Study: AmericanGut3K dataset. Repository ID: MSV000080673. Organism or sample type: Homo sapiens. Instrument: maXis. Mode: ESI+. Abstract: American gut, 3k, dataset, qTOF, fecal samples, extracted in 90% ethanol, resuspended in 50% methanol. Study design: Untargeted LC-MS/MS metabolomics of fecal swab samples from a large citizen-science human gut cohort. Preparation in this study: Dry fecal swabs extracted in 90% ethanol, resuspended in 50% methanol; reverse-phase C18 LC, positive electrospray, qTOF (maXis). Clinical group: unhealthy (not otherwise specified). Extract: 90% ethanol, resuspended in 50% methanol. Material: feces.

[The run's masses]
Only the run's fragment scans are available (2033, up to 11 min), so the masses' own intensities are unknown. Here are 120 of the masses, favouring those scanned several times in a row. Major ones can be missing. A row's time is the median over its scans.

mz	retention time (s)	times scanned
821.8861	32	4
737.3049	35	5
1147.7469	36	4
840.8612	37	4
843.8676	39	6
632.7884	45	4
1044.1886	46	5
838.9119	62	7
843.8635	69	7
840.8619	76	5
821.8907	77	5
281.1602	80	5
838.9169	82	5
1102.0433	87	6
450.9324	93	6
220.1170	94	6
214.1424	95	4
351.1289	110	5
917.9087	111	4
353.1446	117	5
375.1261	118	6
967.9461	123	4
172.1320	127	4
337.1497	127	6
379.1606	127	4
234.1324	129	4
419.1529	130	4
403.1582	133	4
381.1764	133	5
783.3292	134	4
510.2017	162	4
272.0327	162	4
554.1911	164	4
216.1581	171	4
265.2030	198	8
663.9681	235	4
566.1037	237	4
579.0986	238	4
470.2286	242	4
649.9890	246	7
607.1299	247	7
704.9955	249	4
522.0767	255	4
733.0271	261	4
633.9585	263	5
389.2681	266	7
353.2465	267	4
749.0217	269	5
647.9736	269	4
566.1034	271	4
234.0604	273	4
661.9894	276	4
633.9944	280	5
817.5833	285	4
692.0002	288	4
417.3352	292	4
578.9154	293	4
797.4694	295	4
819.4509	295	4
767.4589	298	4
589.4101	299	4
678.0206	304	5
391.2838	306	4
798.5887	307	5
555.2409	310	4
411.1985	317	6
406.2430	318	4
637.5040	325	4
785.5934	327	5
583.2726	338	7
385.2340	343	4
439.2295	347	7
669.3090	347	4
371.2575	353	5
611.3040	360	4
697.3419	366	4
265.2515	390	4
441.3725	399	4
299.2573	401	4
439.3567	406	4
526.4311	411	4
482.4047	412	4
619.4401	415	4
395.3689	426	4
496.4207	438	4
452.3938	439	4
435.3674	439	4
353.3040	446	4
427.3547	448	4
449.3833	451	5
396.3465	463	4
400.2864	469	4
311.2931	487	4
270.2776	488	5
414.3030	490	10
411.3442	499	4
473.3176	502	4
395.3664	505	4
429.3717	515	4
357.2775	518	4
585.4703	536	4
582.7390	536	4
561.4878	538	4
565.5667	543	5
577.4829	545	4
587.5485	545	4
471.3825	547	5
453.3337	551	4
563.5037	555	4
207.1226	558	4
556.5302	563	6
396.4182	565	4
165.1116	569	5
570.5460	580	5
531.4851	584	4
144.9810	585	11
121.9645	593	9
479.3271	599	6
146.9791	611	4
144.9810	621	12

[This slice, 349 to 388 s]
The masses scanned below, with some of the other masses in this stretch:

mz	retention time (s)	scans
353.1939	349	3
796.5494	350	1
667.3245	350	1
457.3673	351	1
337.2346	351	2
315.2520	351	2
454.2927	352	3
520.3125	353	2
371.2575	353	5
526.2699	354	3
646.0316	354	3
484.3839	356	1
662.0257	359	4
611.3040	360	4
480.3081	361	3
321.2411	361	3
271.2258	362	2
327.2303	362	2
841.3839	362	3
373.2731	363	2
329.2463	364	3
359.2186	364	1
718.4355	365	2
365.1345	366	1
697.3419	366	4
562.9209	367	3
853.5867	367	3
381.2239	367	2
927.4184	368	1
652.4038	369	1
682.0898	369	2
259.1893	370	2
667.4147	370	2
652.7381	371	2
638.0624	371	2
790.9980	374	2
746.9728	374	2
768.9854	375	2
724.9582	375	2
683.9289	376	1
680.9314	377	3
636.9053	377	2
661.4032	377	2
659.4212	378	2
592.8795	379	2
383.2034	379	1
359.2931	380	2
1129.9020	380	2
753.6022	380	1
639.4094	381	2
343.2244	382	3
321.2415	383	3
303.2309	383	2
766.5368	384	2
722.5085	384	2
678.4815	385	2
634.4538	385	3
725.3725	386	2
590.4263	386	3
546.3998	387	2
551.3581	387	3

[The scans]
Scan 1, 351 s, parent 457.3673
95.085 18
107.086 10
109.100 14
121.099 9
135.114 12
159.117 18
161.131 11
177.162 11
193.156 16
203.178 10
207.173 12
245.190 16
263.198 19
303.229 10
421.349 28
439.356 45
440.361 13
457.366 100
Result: Ion C30H49O3+, likely [M+H]+ of C30H48O3; structure open.
Annotated peaks: 95.085 C7H11+ | 109.100 C8H13+ | 161.131 C12H17+ | 177.162 C13H21+ | 203.178 C15H23+ | 207.173 C14H23O+ | 245.190 C17H25O+ | 263.198 C17H27O2+ | 303.229 C20H31O2+ | 439.356 C30H47O2+ | 457.366 C30H49O3+ precursor

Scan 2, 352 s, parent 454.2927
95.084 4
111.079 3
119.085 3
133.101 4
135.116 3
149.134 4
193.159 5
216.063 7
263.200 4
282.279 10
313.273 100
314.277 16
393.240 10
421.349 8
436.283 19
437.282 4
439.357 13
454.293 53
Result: Fragments are those of a lysophosphatidylethanolamine. Mass fits LPE 16:0, C21H44NO7P, as [M+H]+.
Annotated peaks: 133.101 C10H13+ | 313.273 C19H37O3+ | 454.293 C21H45NO7P+ precursor

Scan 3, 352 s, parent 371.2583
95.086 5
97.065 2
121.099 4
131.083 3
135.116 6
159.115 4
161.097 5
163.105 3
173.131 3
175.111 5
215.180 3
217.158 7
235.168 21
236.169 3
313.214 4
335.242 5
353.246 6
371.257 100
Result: [M+H]+ of C24H34O3; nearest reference C1CC2C(=CC=C3CC(=O)CCC32C)C2CCC(C(C)CCC(=O)O)C12C, or a close isomer.
Annotated peaks: 95.086 C7H11+ | 97.065 C6H9O+ | 121.099 C9H13+ | 135.116 C10H15+ | 159.115 C12H15+ | 173.131 C13H17+ | 175.111 C12H15O+ | 217.158 C15H21O+ | 235.168 C15H23O2+ | 313.214 C21H29O2+ | 353.246 C24H33O2+ | 371.257 C24H35O3+ precursor

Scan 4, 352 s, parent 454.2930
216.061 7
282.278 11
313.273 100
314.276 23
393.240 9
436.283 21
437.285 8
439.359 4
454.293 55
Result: Level 3: LPE 16:0 | C21H44NO7P | [M+H]+. Branching and the place of the chain on the backbone are not determined.
Annotated peaks: 216.061 C5H15NO6P+ | 282.278 C18H36NO+ | 313.273 C19H37O3+ | 393.240 C19H38O6P+ | 454.293 C21H45NO7P+ precursor

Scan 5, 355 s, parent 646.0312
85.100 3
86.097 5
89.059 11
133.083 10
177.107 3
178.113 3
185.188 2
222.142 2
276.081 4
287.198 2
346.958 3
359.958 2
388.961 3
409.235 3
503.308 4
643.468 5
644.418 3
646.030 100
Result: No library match. No formula scored well. Low-mass fragments fit 89.059 C4H9O2+, 86.097 C5H12N+, 85.100 C6H13+. Possible markers: 89.059 (polyethylene glycol unit), 86.097 (leucine or isoleucine immonium).

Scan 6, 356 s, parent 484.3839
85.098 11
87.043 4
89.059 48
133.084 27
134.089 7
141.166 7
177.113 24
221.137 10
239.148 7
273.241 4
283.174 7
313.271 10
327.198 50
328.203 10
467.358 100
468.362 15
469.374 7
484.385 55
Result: Composition C24H54NO8+; not identified further. Class: Organooxygen compounds.
Annotated peaks: 87.043 C4H7O2+ | 89.059 C4H9O2+ | 133.084 C6H13O3+ | 177.113 C11H15NO+• | 221.137 C10H21O5+ | 239.148 C10H23O6+ | 283.174 C12H27O7+ | 327.198 C14H31O8+ | 467.358 C24H51O8+ | 484.385 C24H54NO8+ precursor

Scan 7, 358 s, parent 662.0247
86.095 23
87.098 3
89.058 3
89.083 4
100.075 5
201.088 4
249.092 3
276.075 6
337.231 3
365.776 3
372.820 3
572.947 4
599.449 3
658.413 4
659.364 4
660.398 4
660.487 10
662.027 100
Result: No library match. No formula scored well. Low-mass fragments fit 89.058 C4H9O2+, 86.095 C5H12N+. Possible markers: 86.095 (leucine or isoleucine immonium).

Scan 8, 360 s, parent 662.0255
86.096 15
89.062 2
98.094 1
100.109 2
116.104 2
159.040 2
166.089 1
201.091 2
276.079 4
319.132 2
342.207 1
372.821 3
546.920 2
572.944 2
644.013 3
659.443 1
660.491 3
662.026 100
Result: Best formula C24H17BrFN7O10 as [M+H]+; not identified further.
Annotated peaks: 319.132 C19H16FN4+ | 644.013 C24H16BrFN7O9+ | 662.026 C24H18BrFN7O10+ precursor

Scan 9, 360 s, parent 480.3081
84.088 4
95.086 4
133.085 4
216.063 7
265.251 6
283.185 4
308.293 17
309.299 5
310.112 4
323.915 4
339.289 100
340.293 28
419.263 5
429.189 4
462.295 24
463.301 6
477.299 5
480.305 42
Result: Lipid: LPE 18:1 (C23H46NO7P, [M+H]+).
Annotated peaks: 95.086 C7H11+ | 265.251 C18H33O+ | 308.293 C20H38NO+ | 339.289 C21H39O3+ | 462.295 C23H45NO6P+ | 480.305 C23H47NO7P+ precursor

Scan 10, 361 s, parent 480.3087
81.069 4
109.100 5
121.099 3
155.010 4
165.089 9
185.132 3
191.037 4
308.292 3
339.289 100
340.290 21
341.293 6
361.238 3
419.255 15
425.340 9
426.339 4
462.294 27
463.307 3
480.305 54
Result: LPE 18:1, C23H46NO7P, [M+H]+; lysophosphatidylethanolamine by its class-specific fragments. The chain is known only by its carbons and double bonds.
Annotated peaks: 109.100 C8H13+ | 165.089 C10H13O2+ | 339.289 C21H39O3+ | 419.255 C21H40O6P+ | 462.294 C23H45NO6P+ | 480.305 C23H47NO7P+ precursor

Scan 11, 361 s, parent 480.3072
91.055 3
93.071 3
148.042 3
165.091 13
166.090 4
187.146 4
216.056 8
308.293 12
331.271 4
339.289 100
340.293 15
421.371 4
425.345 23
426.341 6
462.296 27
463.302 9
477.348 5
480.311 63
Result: Lipid: LPE 18:1 (C23H46NO7P, [M+H]+). The chain is known only by its carbons and double bonds.
Annotated peaks: 308.293 C20H38NO+ | 339.289 C21H39O3+ | 462.296 C23H45NO6P+

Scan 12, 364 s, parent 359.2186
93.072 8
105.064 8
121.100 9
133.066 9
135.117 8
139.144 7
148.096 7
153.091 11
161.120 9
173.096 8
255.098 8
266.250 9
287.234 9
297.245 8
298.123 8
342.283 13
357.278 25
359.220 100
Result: Tentative composition C22H31O4+. This spectrum alone may not be enough to confirm it.

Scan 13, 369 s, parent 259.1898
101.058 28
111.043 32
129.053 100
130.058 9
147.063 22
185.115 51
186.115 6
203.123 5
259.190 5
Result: [M+H]+ of dibutyladipate (C14H26O4); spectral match. CCCCOC(=O)CCCCC(=O)OCCCC.
Annotated peaks: 101.058 C5H9O2+ (piece *C(=O)OCCCC) | 111.043 C6H7O2+ | 129.053 C6H9O3+ | 147.063 C6H11O4+ | 185.115 C10H17O3+ (piece *C(=O)CCCCC(=O)OCCCC) | 259.190 C14H27O4+ precursor

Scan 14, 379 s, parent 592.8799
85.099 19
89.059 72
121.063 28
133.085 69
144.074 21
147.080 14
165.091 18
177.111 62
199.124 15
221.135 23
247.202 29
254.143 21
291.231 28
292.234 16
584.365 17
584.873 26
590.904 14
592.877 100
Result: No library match. No formula scored well. Low-mass fragments fit 89.059 C4H9O2+, 85.099 C6H13+. Possible markers: 89.059 (polyethylene glycol unit).

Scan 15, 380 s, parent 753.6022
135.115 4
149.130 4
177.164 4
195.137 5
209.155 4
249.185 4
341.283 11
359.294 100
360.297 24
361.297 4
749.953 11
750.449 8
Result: Composition C48H81O6+; not identified further.
Annotated peaks: 135.115 C10H15+ | 149.130 C11H17+ | 177.164 C13H21+ | 195.137 C12H19O2+ | 341.283 C24H37O+ | 359.294 C24H39O2+

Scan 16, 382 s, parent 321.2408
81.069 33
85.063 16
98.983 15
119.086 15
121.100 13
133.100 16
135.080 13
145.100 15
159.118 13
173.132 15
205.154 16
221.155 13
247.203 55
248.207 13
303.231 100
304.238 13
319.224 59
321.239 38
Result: Composition C20H33O3+; not identified further.
Annotated peaks: 81.069 C6H9+ | 85.063 C5H9O+ | 121.100 C9H13+ | 133.100 C10H13+ | 135.080 C9H11O+ | 145.100 C11H13+ | 173.132 C13H17+ | 247.203 C17H27O+ | 303.231 C20H31O2+ | 321.239 C20H33O3+ precursor

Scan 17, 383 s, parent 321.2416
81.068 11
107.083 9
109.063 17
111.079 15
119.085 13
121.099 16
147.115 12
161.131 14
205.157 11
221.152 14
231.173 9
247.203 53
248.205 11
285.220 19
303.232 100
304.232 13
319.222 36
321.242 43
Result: Composition C20H33O3+; not identified further.
Annotated peaks: 109.063 C7H9O+ | 111.079 C7H11O+ | 119.085 C9H11+ | 147.115 C11H15+ | 161.131 C12H17+ | 205.157 C14H21O+ | 221.152 C14H21O2+ | 231.173 C16H23O+ | 247.203 C17H27O+ | 285.220 C20H29O+ | 303.232 C20H31O2+ | 321.242 C20H33O3+ precursor

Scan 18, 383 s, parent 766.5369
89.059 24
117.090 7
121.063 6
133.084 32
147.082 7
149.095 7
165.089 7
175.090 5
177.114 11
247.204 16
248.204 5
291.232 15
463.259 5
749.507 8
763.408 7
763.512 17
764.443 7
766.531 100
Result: Tentative composition C39H76NO13+.
Annotated peaks: 89.059 C4H9O2+ | 117.090 C6H13O2+ | 133.084 C6H13O3+ | 149.095 C10H13O+ | 165.089 C10H13O2+ | 177.114 C11H15NO+• | 247.204 C17H27O+ | 766.531 C39H76NO13+ precursor

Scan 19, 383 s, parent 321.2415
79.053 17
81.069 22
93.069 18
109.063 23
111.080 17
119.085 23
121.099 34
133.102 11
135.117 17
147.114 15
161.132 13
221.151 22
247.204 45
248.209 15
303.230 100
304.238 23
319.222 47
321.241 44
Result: Composition C20H33O3+; not identified further.
Annotated peaks: 79.053 C6H7+ | 81.069 C6H9+ | 93.069 C7H9+ | 109.063 C7H9O+ | 111.080 C7H11O+ | 119.085 C9H11+ | 121.099 C9H13+ | 161.132 C12H17+ | 221.151 C14H21O2+ | 247.204 C17H27O+ | 303.230 C20H31O2+ | 304.238 C20H32O2+• | 321.241 C20H33O3+ precursor

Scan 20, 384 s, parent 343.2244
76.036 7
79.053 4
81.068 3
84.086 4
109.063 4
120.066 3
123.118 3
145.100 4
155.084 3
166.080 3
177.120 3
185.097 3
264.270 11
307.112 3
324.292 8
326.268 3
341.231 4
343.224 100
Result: Composition C20H32NaO3+; not identified further. Another ion of the same compound would help confirm this.

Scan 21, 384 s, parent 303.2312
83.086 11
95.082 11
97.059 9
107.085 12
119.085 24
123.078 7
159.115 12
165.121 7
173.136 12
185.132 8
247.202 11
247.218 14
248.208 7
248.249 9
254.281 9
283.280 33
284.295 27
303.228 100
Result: Composition C20H31O2+; not identified further.

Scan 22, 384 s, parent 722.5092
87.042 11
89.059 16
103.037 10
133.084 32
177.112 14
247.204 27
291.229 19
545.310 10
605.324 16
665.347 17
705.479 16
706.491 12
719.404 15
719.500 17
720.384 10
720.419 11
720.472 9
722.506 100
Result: Composition C37H72NO12+; not identified further. A better scan would help confirm this.

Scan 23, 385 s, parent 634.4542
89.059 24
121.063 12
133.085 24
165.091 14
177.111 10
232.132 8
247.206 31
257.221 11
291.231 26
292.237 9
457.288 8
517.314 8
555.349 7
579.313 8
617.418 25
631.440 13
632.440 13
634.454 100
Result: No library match. No formula scored well. Low-mass fragments fit 89.059 C4H9O2+. Possible markers: 89.059 (polyethylene glycol unit).

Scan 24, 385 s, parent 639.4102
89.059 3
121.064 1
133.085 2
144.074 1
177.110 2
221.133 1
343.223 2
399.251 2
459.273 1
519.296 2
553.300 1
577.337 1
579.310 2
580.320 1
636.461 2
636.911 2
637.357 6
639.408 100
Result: Tentative composition C33H60NaO10+. Another ion of the same compound would help confirm this.

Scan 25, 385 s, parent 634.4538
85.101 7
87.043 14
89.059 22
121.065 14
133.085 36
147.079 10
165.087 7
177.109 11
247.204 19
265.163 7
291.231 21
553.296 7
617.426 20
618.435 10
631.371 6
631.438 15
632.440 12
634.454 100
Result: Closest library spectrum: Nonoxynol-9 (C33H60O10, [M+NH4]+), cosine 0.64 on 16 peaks; too weak to name it. No formula scored well. Precursor loses NH3 to 617.426. Low-mass fragments fit 121.065 C8H9O+, 89.059 C4H9O2+, 87.043 C4H7O2+, 85.101 C6H13+. Possible markers: 89.059 (polyethylene glycol unit).

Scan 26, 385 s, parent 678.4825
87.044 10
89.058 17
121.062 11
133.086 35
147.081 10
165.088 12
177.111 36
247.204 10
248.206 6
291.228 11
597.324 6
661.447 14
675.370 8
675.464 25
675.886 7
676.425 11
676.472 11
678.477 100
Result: Composition C35H68NO11+; not identified further. A better scan would help confirm this.

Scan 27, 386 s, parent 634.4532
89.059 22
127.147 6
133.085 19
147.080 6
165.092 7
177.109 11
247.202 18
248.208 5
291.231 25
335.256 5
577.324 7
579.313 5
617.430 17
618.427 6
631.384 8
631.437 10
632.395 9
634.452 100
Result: [M+NH4]+ of C33H60O10: Nonoxynol-9, CCCCCCCCCc1ccc(OCCOCCOCCOCCOCCOCCOCCOCCOCCO)cc1, or an isomer much like it. Class: Phenol ethers.
Possible structures for C33H60O10 [M+NH4]+ (probability): Nonoxynol-9, CCCCCCCCCc1ccc(OCCOCCOCCOCCOCCOCCOCCOCCOCCO)cc1 (0.49) | CCC(C)CCC(CC)c1ccc(OCCOCCOCCOCCOCCOCCOCCOCCOCCO)cc1 (0.07) | CCC(C)CC(C)(CC)c1ccc(OCCOCCOCCOCCOCCOCCOCCOCCOCCO)cc1 (0.06) | CCCCCCC(C)(C)c1ccc(OCCOCCOCCOCCOCCOCCOCCOCCOCCO)cc1 (0.05) | not listed (0.33)
Annotated peaks: 89.059 C4H9O2+ | 127.147 C9H19+ | 133.085 C6H13O3+ | 147.080 C10H11O+ | 247.202 C17H27O+ | 291.231 C19H31O2+ | 335.256 C21H35O3+ | 634.452 C33H64NO10+ precursor

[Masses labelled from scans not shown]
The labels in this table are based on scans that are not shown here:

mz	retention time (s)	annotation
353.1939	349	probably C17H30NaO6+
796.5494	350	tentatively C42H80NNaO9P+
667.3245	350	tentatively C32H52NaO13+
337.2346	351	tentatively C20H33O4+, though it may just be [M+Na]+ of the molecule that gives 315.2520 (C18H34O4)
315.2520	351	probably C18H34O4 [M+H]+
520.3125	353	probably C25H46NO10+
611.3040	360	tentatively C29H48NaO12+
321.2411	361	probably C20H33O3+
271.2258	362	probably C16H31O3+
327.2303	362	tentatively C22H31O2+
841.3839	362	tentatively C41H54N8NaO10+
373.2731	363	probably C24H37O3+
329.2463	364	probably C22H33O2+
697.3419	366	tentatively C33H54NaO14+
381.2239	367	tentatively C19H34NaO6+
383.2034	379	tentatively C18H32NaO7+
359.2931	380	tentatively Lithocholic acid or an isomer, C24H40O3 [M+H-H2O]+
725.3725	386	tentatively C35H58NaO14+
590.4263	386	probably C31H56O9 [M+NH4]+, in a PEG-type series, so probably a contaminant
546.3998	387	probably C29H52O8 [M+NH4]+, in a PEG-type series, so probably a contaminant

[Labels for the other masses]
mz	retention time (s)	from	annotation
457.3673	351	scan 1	probably C30H48O3 [M+H]+
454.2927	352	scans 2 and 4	LPE 16:0, C21H44NO7P [M+H]+
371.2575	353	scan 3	tentatively CC(CCC(=O)O)C1CCC2C3=CC=C4CC(=O)CCC4(C)C3CCC21C or an isomer, C24H34O3 [M+H]+
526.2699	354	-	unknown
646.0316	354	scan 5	unknown
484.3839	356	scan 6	C24H54NO8+
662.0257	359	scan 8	probably C24H17BrFN7O10 [M+H]+
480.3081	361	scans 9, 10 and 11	LPE 18:1, C23H46NO7P [M+H]+
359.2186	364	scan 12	tentatively C22H31O4+
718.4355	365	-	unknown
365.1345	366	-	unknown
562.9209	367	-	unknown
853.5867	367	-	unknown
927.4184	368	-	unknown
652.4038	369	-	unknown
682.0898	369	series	likely an ethoxylated polymer, in a series with steps of C2H4O
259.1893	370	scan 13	putatively dibutyladipate, C14H26O4 [M+H]+, usually a lab contaminant
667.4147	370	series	likely an ethoxylated polymer, in a series with steps of C2H4O
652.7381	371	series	likely an ethoxylated polymer, in a series with steps of C2H4O
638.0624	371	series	likely an ethoxylated polymer, in a series with steps of C2H4O
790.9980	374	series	likely an ethoxylated polymer, in a series with steps of C2H4O
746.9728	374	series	likely an ethoxylated polymer, in a series with steps of C2H4O
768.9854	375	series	likely an ethoxylated polymer, in a series with steps of C2H4O
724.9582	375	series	likely an ethoxylated polymer, in a series with steps of C2H4O
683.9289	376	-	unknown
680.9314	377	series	likely an ethoxylated polymer, in a series with steps of C2H4O
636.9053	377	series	likely an ethoxylated polymer, in a series with steps of C2H4O
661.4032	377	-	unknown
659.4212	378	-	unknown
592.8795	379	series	likely an ethoxylated polymer, in a series with steps of C2H4O
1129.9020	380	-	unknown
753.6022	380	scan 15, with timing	probably [2M+H]+ of the molecule that gives 359.2931 (tentatively Lithocholic acid or an isomer)
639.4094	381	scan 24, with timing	probably [M+Na]+ of the molecule that gives 634.4538 (Nonoxynol-9 or an isomer), usually a lab contaminant
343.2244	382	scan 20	probably C20H32NaO3+
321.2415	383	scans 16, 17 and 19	C20H33O3+
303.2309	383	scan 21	probably C20H31O2+
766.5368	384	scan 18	tentatively C39H76NO13+, in a PEG-type series, so probably a contaminant
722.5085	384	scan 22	probably C37H72NO12+, in a PEG-type series, so probably a contaminant
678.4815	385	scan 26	probably C35H68NO11+, in a PEG-type series, so probably a contaminant
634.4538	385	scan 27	Nonoxynol-9 or an isomer, C33H60O10 [M+NH4]+, usually a lab contaminant
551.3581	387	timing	probably [M+Na]+ of the molecule that gives 546.3998 (C29H52O8), in a PEG-type series, so probably a contaminant

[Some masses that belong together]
- At 380 s, 2 masses probably come from one molecule, tentatively Lithocholic acid or an isomer (C24H40O3): 359.2931 [M+H-H2O]+ and 753.6022 [2M+H]+.
- At 385 s, 2 masses probably come from one molecule, Nonoxynol-9 or an isomer (C33H60O10), usually a lab contaminant: 634.4538 [M+NH4]+ and 639.4094 [M+Na]+.
- At 387 s, 2 masses probably come from one molecule, C29H52O8, in a PEG-type series, so probably a contaminant: 546.3998 [M+NH4]+ and 551.3581 [M+Na]+.